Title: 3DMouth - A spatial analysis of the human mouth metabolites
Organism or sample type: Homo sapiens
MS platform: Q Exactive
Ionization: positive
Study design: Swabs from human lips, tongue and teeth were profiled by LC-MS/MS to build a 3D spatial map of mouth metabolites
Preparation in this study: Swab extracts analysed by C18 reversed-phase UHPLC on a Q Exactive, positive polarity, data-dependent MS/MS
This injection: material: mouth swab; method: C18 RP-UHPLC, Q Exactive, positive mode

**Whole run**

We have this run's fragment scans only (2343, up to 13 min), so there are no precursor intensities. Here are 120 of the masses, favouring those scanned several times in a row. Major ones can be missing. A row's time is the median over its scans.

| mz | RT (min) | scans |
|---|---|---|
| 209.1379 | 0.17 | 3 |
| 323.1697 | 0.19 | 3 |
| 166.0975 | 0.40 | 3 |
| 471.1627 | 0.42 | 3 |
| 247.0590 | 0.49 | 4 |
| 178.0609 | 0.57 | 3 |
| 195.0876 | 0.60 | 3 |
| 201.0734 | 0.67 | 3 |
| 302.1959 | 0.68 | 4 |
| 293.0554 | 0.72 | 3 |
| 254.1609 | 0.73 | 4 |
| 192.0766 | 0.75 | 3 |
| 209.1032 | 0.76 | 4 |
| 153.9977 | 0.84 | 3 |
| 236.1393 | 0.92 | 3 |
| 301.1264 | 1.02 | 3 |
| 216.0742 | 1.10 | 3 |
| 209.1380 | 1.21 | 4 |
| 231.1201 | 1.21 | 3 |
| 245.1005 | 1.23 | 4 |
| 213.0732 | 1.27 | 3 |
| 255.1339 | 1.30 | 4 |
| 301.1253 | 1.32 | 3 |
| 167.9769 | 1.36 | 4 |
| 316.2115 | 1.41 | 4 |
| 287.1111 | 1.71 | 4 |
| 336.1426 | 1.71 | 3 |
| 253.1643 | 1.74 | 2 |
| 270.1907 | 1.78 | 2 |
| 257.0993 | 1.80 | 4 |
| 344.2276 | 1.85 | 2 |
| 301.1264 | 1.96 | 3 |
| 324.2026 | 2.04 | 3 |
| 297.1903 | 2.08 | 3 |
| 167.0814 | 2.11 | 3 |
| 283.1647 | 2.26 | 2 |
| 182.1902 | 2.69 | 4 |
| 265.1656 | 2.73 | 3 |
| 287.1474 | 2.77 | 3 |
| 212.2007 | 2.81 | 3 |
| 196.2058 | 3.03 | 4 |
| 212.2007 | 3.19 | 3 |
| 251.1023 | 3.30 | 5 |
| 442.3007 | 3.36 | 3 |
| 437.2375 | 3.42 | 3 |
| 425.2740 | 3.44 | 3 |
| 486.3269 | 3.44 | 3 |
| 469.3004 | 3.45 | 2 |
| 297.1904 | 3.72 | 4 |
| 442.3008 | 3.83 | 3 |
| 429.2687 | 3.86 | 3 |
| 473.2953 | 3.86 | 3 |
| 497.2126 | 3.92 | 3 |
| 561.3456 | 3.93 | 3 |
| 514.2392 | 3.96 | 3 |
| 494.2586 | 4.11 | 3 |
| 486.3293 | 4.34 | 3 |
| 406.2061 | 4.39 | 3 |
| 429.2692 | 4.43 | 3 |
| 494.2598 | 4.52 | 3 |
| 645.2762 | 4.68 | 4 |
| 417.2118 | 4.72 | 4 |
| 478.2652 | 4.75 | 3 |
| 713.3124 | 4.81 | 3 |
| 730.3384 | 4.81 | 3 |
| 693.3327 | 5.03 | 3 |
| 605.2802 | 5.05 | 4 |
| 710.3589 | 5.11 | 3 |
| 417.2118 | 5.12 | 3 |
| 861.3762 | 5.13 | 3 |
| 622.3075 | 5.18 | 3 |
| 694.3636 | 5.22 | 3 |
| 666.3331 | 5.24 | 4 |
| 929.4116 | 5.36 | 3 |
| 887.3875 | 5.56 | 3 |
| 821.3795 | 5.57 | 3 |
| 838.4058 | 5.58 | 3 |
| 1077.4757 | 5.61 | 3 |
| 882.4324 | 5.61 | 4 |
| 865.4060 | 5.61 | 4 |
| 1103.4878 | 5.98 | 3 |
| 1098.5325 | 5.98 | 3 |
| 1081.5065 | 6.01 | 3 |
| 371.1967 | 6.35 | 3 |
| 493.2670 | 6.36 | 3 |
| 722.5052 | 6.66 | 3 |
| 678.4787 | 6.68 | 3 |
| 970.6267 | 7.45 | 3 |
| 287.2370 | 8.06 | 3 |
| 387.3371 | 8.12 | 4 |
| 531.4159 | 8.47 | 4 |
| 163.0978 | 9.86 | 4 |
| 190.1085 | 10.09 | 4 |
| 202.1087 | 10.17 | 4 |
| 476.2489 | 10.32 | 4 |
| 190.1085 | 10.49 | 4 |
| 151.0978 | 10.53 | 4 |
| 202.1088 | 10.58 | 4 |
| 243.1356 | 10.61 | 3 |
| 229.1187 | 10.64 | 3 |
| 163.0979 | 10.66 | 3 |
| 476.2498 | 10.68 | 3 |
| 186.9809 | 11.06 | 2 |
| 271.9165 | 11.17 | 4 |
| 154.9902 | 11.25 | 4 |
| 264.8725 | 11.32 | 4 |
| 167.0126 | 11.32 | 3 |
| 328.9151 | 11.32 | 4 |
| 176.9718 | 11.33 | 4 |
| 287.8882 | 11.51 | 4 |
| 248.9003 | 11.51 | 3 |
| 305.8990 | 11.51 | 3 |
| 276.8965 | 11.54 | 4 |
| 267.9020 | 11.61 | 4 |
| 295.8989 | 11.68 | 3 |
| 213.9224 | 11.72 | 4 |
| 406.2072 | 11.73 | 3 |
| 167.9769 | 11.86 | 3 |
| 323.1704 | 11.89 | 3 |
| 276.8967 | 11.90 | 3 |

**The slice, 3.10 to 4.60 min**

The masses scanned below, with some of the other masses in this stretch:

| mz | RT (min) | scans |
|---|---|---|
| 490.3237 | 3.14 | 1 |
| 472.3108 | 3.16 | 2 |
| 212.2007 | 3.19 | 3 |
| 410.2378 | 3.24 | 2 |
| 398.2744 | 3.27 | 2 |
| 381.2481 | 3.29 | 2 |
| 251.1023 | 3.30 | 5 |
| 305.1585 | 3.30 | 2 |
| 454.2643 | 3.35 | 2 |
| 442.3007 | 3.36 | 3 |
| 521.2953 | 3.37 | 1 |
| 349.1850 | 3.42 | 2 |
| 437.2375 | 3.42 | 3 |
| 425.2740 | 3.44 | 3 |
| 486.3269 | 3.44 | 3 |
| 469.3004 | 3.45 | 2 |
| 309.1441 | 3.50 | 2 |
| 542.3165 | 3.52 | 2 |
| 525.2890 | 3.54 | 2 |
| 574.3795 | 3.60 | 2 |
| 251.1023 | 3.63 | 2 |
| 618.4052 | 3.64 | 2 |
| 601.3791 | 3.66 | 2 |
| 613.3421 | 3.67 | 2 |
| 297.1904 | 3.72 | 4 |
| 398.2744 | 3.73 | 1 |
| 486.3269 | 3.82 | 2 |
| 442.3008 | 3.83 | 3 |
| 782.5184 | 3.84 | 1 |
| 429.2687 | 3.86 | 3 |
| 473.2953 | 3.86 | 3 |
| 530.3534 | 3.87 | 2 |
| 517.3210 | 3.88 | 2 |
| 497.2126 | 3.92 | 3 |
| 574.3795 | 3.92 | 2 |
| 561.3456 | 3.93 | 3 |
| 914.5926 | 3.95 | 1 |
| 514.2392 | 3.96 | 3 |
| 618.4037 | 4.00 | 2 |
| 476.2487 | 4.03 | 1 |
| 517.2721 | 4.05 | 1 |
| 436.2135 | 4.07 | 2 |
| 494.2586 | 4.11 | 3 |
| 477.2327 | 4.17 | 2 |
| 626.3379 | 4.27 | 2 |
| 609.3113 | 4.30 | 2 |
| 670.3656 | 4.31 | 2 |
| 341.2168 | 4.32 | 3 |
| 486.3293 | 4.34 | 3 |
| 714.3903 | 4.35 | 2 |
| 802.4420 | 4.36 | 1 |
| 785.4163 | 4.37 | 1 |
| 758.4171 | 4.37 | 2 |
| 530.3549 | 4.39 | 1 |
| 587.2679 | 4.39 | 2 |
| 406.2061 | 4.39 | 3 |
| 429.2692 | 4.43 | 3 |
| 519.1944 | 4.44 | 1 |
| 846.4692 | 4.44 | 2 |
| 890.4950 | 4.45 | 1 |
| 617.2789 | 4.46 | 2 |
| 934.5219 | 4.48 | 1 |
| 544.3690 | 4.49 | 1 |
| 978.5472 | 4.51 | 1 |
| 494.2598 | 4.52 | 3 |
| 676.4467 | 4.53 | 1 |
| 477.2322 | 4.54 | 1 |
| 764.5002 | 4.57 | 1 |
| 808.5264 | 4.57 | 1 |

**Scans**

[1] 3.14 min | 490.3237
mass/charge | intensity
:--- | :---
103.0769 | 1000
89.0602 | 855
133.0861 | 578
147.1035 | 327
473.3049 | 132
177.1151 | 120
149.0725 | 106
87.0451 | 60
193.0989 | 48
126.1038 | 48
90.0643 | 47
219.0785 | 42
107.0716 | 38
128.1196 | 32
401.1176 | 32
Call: Peaks explained: 103.0769 C5H11O2+, 89.0602 C4H9O2+, 87.0451 C4H7O2+. Ion formula C21H48NO11+; adduct and structure open. Likely class: Organooxygen compounds.

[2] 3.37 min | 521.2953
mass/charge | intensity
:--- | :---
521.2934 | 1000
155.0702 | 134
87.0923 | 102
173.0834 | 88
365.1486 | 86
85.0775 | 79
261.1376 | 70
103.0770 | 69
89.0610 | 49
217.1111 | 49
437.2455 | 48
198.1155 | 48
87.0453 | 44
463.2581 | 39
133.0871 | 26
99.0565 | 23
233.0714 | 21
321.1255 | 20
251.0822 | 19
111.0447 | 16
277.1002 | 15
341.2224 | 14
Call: Small ions: 99.0565 C4H7N2O+, 89.0610 C4H9O2+, 87.0923 C4H11N2+, 87.0453 C4H7O2+, 85.0775 C4H9N2+. Often a marker: 89.0610 (polyethylene glycol unit); isomers are possible. No confident formula. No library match.

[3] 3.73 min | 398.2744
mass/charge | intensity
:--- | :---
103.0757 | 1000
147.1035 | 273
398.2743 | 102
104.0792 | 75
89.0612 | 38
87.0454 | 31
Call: Ion formula C18H40NO8+; adduct and structure open. Likely class: Organooxygen compounds.

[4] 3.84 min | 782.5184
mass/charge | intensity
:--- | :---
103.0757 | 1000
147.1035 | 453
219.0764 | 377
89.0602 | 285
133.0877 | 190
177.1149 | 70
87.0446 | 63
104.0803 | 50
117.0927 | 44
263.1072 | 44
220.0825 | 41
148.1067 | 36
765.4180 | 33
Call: Small ions: 89.0602 C4H9O2+, 87.0446 C4H7O2+. Often a marker: 89.0602 (polyethylene glycol unit); isomers are possible. No confident formula. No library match.

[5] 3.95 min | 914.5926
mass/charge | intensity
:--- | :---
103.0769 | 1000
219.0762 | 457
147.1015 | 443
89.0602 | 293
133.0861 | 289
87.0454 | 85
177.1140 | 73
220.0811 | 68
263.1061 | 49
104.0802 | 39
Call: Small ions: 103.0769 C5H11O2+, 89.0602 C4H9O2+, 87.0454 C4H7O2+. Often a marker: 89.0602 (polyethylene glycol unit); isomers are possible. No confident formula. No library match.

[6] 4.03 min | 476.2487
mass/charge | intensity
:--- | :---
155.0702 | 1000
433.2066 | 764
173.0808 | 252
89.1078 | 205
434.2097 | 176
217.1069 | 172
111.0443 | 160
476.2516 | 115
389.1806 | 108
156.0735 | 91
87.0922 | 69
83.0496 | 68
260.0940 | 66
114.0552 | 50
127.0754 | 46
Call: Ion formula C22H38NO10+; adduct and structure open. This ion alone may not settle the call.

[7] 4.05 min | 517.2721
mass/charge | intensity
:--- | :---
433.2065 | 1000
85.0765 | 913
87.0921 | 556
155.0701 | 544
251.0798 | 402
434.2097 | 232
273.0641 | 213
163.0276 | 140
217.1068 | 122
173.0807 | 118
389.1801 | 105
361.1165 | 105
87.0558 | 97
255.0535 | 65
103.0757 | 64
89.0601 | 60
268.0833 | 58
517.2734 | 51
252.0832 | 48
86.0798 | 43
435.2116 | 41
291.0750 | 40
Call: Small ions: 89.0601 C4H9O2+, 87.0921 C4H11N2+, 87.0558 C3H7N2O+, 85.0765 C4H9N2+. No confident formula. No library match.

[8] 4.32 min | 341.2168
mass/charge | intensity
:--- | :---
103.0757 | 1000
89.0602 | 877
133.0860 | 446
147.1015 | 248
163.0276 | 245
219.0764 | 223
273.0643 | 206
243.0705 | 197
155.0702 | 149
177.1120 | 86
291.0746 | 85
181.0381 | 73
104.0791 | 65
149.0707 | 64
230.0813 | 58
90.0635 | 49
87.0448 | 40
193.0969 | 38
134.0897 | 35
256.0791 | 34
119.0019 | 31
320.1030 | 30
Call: Fragment formulas: 177.1120 C8H17O4+, 147.1015 C7H15O3+, 103.0757 C5H11O2+, 89.0602 C4H9O2+. Tentatively COCCOCCOCCOCCOCCOCCOCCO or a related isomer (C15H32O8, [M+H]+). Likely class: Organooxygen compounds.
Structure candidates for C15H32O8 [M+H]+, most likely first: 47% COCCOCCOCCOCCOCCOCCOCCO; 53% none of these

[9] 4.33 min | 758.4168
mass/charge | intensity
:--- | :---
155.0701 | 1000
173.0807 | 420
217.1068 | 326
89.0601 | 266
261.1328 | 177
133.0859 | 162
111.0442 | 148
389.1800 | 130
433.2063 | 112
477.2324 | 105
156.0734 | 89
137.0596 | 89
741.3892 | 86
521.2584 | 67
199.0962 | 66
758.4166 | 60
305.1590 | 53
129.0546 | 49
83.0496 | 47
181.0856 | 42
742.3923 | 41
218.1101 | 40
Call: Fragments: 217.1068 C10H17O5+, 173.0807 C8H13O4+. Tentative composition C34H64NO17+.

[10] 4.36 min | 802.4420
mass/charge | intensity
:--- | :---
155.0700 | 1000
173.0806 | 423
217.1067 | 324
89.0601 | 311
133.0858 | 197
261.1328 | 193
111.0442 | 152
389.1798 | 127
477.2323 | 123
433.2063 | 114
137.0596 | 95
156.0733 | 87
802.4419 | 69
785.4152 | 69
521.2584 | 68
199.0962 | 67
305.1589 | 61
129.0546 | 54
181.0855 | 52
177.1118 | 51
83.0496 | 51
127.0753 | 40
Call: Peaks explained: 261.1328 C12H21O6+, 217.1067 C10H17O5+, 173.0806 C8H13O4+, 89.0601 C4H9O2+. Tentative composition C36H68NO18+.

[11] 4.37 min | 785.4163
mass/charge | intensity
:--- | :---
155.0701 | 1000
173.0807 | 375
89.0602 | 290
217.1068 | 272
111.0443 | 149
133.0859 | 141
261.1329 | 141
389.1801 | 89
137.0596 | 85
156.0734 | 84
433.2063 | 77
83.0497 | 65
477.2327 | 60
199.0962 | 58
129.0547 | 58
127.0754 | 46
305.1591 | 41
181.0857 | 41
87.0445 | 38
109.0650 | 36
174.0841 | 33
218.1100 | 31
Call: Tentative composition C36H65O18+. This ion alone may not settle the call.

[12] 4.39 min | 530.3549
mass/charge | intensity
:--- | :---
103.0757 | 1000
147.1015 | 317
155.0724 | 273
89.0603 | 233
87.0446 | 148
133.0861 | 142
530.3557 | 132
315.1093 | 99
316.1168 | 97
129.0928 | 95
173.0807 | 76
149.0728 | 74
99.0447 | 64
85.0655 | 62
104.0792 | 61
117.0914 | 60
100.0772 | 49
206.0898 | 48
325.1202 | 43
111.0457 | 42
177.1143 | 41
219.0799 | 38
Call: Fragment formulas: 173.0807 C8H13O4+, 147.1015 C7H15O3+, 103.0757 C5H11O2+, 99.0447 C5H7O2+, 89.0603 C4H9O2+, 87.0446 C4H7O2+. Tentative composition C24H52NO11+.

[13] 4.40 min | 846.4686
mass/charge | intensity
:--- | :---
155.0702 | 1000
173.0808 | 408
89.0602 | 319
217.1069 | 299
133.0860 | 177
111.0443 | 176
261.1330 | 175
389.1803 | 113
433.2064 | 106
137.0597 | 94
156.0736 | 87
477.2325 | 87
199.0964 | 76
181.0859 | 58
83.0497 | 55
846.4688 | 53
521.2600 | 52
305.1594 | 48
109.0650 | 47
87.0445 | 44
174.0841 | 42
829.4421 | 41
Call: Tentative composition C38H72NO19+.

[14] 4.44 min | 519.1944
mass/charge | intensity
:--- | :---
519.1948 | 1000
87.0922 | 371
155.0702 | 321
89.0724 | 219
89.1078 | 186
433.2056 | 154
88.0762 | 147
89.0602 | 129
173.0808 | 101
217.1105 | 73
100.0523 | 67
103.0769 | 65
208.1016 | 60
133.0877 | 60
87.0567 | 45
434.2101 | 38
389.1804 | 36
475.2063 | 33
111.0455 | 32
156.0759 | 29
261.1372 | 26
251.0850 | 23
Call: Small ions: 89.1078 C4H13N2+, 89.0724 C3H9N2O+, 89.0602 C4H9O2+, 88.0762 C4H10NO+, 87.0922 C4H11N2+. Often a marker: 89.0602 (polyethylene glycol unit); isomers are possible. No confident formula. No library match.

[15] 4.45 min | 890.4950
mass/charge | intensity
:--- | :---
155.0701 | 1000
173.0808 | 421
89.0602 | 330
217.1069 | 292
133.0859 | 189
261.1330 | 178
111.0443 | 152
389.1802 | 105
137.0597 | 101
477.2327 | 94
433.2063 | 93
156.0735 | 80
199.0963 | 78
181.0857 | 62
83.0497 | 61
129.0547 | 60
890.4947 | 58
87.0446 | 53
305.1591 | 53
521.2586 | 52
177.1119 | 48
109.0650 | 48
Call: Fragments: 173.0808 C8H13O4+, 89.0602 C4H9O2+. Tentative composition C40H76NO20+.

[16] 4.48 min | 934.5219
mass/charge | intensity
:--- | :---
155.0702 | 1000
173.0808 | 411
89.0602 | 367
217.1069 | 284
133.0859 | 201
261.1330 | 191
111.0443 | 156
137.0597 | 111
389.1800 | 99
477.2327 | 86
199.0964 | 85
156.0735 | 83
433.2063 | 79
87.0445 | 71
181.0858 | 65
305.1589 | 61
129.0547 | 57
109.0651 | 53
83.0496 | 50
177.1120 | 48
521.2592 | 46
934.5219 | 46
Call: Small ions: 89.0602 C4H9O2+, 87.0445 C4H7O2+. Often a marker: 89.0602 (polyethylene glycol unit); isomers are possible. No confident formula. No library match.

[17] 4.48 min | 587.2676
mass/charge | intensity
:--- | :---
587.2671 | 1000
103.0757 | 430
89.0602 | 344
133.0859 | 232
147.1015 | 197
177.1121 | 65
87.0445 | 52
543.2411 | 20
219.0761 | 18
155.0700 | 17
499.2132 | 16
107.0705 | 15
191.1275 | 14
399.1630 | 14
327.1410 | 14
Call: Tentative composition C26H44NaO13+. This ion alone may not settle the call.

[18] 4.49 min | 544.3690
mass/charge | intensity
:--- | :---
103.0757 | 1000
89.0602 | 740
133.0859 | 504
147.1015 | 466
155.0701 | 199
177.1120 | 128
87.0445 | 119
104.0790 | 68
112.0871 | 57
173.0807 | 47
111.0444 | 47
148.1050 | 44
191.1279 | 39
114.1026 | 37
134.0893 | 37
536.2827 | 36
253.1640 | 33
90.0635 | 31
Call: Peaks explained: 177.1120 C8H17O4+, 147.1015 C7H15O3+, 103.0757 C5H11O2+, 89.0602 C4H9O2+. Likely formula C25H50O11 ([M+NH4]+, ion C25H54NO11+).

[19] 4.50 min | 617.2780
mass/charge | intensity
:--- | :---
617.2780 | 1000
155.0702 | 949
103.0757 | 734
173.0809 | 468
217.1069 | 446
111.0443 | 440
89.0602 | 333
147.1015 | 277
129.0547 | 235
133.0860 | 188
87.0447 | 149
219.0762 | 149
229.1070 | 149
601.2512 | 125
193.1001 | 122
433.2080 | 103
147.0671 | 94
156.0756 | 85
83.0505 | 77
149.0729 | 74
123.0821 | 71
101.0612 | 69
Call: Likely formula C27H46O14 ([M+Na]+, ion C27H46NaO14+). This ion alone may not settle the call.

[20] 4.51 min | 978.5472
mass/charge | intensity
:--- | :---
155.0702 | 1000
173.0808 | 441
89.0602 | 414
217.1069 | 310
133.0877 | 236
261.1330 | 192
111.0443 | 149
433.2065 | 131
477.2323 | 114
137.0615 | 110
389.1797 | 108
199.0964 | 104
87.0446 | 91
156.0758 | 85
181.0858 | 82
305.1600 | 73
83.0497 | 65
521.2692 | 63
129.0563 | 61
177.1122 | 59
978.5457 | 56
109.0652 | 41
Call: Small ions: 89.0602 C4H9O2+, 87.0446 C4H7O2+. Often a marker: 89.0602 (polyethylene glycol unit); isomers are possible. No confident formula. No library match.

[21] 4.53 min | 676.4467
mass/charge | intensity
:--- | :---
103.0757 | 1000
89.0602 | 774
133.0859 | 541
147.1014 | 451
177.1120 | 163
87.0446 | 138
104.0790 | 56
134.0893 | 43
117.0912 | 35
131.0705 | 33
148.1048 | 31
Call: Peaks explained: 177.1120 C8H17O4+, 147.1014 C7H15O3+, 103.0757 C5H11O2+, 89.0602 C4H9O2+, 87.0446 C4H7O2+. Likely formula C31H62O14 ([M+NH4]+, ion C31H66NO14+).

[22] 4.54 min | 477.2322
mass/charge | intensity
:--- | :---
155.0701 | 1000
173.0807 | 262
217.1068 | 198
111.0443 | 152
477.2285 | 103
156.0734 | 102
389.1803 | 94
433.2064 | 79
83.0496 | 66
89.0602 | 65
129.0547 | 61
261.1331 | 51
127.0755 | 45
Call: Fragment formulas: 217.1068 C10H17O5+, 173.0807 C8H13O4+, 111.0443 C6H7O2+. Likely formula C22H36O11 ([M+H]+, ion C22H37O11+).
Structure candidates for C22H36O11 [M+H]+, most likely first: 20% O=C1CCCCC(=O)OCCOCCOC(=O)CCCCC(=O)OCCOCCOCCO1 (in silico); 80% none of these

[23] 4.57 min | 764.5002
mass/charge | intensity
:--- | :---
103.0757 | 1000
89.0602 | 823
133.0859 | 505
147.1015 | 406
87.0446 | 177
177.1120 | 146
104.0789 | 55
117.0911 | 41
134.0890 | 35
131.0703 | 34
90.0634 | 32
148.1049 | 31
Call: Small ions: 89.0602 C4H9O2+, 87.0446 C4H7O2+. Often a marker: 89.0602 (polyethylene glycol unit); isomers are possible. No confident formula. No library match.

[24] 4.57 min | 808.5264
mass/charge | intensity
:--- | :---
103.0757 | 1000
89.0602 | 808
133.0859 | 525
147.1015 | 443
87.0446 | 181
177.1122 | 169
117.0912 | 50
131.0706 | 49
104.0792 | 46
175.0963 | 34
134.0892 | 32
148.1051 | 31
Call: Small ions: 89.0602 C4H9O2+, 87.0446 C4H7O2+. Often a marker: 89.0602 (polyethylene glycol unit); isomers are possible. No confident formula. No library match.

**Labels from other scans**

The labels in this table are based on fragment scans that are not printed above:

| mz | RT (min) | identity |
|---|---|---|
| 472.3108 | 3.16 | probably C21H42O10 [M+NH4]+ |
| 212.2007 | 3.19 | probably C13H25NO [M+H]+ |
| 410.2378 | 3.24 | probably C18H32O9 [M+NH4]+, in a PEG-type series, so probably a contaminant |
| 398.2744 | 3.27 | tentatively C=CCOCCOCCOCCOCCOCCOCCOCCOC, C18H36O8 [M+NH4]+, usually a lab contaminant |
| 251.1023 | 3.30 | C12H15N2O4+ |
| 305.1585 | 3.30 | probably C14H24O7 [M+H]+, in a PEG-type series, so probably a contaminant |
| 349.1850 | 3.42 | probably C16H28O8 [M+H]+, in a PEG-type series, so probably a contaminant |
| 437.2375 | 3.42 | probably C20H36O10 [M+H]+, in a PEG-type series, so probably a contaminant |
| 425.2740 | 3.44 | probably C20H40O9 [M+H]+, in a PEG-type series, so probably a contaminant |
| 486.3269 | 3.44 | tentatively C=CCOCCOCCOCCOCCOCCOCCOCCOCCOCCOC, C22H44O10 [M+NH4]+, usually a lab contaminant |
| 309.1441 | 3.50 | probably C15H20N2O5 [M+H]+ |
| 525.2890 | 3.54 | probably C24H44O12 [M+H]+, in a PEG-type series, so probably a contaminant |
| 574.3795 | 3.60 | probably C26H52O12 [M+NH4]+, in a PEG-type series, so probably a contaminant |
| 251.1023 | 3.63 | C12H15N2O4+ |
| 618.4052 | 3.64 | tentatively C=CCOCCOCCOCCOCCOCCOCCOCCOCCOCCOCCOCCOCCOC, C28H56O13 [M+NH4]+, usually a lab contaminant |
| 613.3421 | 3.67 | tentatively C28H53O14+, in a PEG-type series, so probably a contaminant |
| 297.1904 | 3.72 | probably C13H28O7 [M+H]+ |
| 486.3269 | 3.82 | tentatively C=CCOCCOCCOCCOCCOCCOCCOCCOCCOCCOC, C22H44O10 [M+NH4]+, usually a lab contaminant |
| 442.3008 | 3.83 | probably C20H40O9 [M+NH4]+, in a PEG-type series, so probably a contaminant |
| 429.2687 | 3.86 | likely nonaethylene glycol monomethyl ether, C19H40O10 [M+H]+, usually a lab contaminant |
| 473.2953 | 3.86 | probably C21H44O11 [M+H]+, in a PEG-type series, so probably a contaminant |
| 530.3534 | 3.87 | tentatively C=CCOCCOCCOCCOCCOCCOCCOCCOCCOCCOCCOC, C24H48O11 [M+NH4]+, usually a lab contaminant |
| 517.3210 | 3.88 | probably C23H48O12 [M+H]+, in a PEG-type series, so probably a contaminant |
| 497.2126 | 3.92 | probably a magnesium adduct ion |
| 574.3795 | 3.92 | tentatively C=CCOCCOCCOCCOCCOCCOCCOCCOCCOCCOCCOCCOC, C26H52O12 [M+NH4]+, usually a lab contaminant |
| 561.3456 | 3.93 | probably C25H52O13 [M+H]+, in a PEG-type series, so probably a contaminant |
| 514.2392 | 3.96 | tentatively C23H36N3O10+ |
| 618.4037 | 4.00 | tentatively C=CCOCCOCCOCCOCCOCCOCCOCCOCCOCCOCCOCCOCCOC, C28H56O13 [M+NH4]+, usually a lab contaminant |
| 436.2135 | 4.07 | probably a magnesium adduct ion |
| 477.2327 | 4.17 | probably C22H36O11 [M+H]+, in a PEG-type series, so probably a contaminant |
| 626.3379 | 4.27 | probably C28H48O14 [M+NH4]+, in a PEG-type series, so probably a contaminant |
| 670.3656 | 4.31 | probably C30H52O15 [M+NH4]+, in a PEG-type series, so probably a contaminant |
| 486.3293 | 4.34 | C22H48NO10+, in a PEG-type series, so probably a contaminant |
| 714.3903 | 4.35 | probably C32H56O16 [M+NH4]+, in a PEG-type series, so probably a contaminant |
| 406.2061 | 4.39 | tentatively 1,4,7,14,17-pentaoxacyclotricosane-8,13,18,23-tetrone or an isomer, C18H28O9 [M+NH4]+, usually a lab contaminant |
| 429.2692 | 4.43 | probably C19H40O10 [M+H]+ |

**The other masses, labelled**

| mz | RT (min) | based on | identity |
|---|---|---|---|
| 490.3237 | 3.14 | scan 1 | C21H48NO11+, in a PEG-type series, so probably a contaminant |
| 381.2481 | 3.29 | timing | probably [M+H]+ of the molecule that gives 398.2744 (tentatively C=CCOCCOCCOCCOCCOCCOCCOCCOC), usually a lab contaminant |
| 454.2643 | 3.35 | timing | probably [M+NH4]+ of the molecule that gives 437.2375 (C20H36O10), in a PEG-type series, so probably a contaminant |
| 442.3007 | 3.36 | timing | probably [M+NH4]+ of the molecule that gives 425.2740 (C20H40O9), in a PEG-type series, so probably a contaminant |
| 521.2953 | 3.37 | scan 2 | unlabelled |
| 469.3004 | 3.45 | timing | probably [M+H]+ of the molecule that gives 486.3269 (tentatively C=CCOCCOCCOCCOCCOCCOCCOCCOCCOCCOC), usually a lab contaminant |
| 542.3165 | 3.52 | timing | probably [M+NH4]+ of the molecule that gives 525.2890 (C24H44O12), in a PEG-type series, so probably a contaminant |
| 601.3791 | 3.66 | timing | probably [M+H]+ of the molecule that gives 618.4052 (tentatively C=CCOCCOCCOCCOCCOCCOCCOCCOCCOCCOCCOCCOCCOC), usually a lab contaminant |
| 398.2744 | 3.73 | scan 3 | C18H40NO8+, in a PEG-type series, so probably a contaminant |
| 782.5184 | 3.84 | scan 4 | unlabelled |
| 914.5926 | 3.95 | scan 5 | unlabelled |
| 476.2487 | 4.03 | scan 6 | probably C22H38NO10+ |
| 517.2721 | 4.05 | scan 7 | unlabelled |
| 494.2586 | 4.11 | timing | probably [M+NH4]+ of the molecule that gives 477.2327 (C22H36O11), in a PEG-type series, so probably a contaminant |
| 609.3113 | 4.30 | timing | probably [M+H]+ of the molecule that gives 626.3379 (C28H48O14), in a PEG-type series, so probably a contaminant |
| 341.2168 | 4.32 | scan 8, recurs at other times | tentatively COCCOCCOCCOCCOCCOCCOCCO or an isomer, C15H32O8 [M+H]+, usually a lab contaminant (perhaps background, or a peak's tail) |
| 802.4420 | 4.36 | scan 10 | tentatively C36H68NO18+, in a PEG-type series, so probably a contaminant |
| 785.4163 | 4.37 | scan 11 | tentatively C36H65O18+, in a PEG-type series, so probably a contaminant |
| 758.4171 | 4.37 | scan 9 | tentatively C34H64NO17+, in a PEG-type series, so probably a contaminant |
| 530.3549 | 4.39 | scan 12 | tentatively C24H52NO11+, in a PEG-type series, so probably a contaminant |
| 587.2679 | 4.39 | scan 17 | tentatively C26H44NaO13+ |
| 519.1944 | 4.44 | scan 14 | unlabelled |
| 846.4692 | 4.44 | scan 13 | tentatively C38H72NO19+, in a PEG-type series, so probably a contaminant |
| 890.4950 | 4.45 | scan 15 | tentatively C40H76NO20+, in a PEG-type series, so probably a contaminant |
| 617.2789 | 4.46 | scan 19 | probably C27H46O14 [M+Na]+ |
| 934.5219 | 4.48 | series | likely an ethoxylated polymer, one of a series with steps of C2H4O |
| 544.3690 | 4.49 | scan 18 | probably C25H50O11 [M+NH4]+, in a PEG-type series, so probably a contaminant |
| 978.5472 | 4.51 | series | likely an ethoxylated polymer, one of a series with steps of C2H4O |
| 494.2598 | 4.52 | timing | probably [M+NH4]+ of the molecule that gives 477.2322 (C22H36O11), in a PEG-type series, so probably a contaminant |
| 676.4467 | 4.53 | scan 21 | probably C31H62O14 [M+NH4]+, in a PEG-type series, so probably a contaminant |
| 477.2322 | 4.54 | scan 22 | probably C22H36O11 [M+H]+, in a PEG-type series, so probably a contaminant |
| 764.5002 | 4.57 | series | likely an ethoxylated polymer, one of a series with steps of C2H4O |
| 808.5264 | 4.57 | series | likely an ethoxylated polymer, one of a series with steps of C2H4O |

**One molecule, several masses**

- At 3.27 min, 2 masses probably come from one molecule, tentatively C=CCOCCOCCOCCOCCOCCOCCOCCOC (C18H36O8), usually a lab contaminant: 398.2744 [M+NH4]+ and 381.2481 [M+H]+.
- At 3.42 min, 2 masses probably come from one molecule, C20H36O10, in a PEG-type series, so probably a contaminant: 437.2375 [M+H]+ and 454.2643 [M+NH4]+.
- At 3.44 min, 2 masses probably come from one molecule, C20H40O9, in a PEG-type series, so probably a contaminant: 425.2740 [M+H]+ and 442.3007 [M+NH4]+.
- At 3.44 min, 2 masses probably come from one molecule, tentatively C=CCOCCOCCOCCOCCOCCOCCOCCOCCOCCOC (C22H44O10), usually a lab contaminant: 486.3269 [M+NH4]+ and 469.3004 [M+H]+.
- At 3.54 min, 2 masses probably come from one molecule, C24H44O12, in a PEG-type series, so probably a contaminant: 525.2890 [M+H]+ and 542.3165 [M+NH4]+.
- At 3.64 min, 2 masses probably come from one molecule, tentatively C=CCOCCOCCOCCOCCOCCOCCOCCOCCOCCOCCOCCOCCOC (C28H56O13), usually a lab contaminant: 618.4052 [M+NH4]+ and 601.3791 [M+H]+.
- At 4.17 min, 2 masses probably come from one molecule, C22H36O11, in a PEG-type series, so probably a contaminant: 477.2327 [M+H]+ and 494.2586 [M+NH4]+.
- At 4.27 min, 2 masses probably come from one molecule, C28H48O14, in a PEG-type series, so probably a contaminant: 626.3379 [M+NH4]+ and 609.3113 [M+H]+.
- At 4.54 min, 2 masses probably come from one molecule, C22H36O11, in a PEG-type series, so probably a contaminant: 477.2322 [M+H]+ and 494.2598 [M+NH4]+.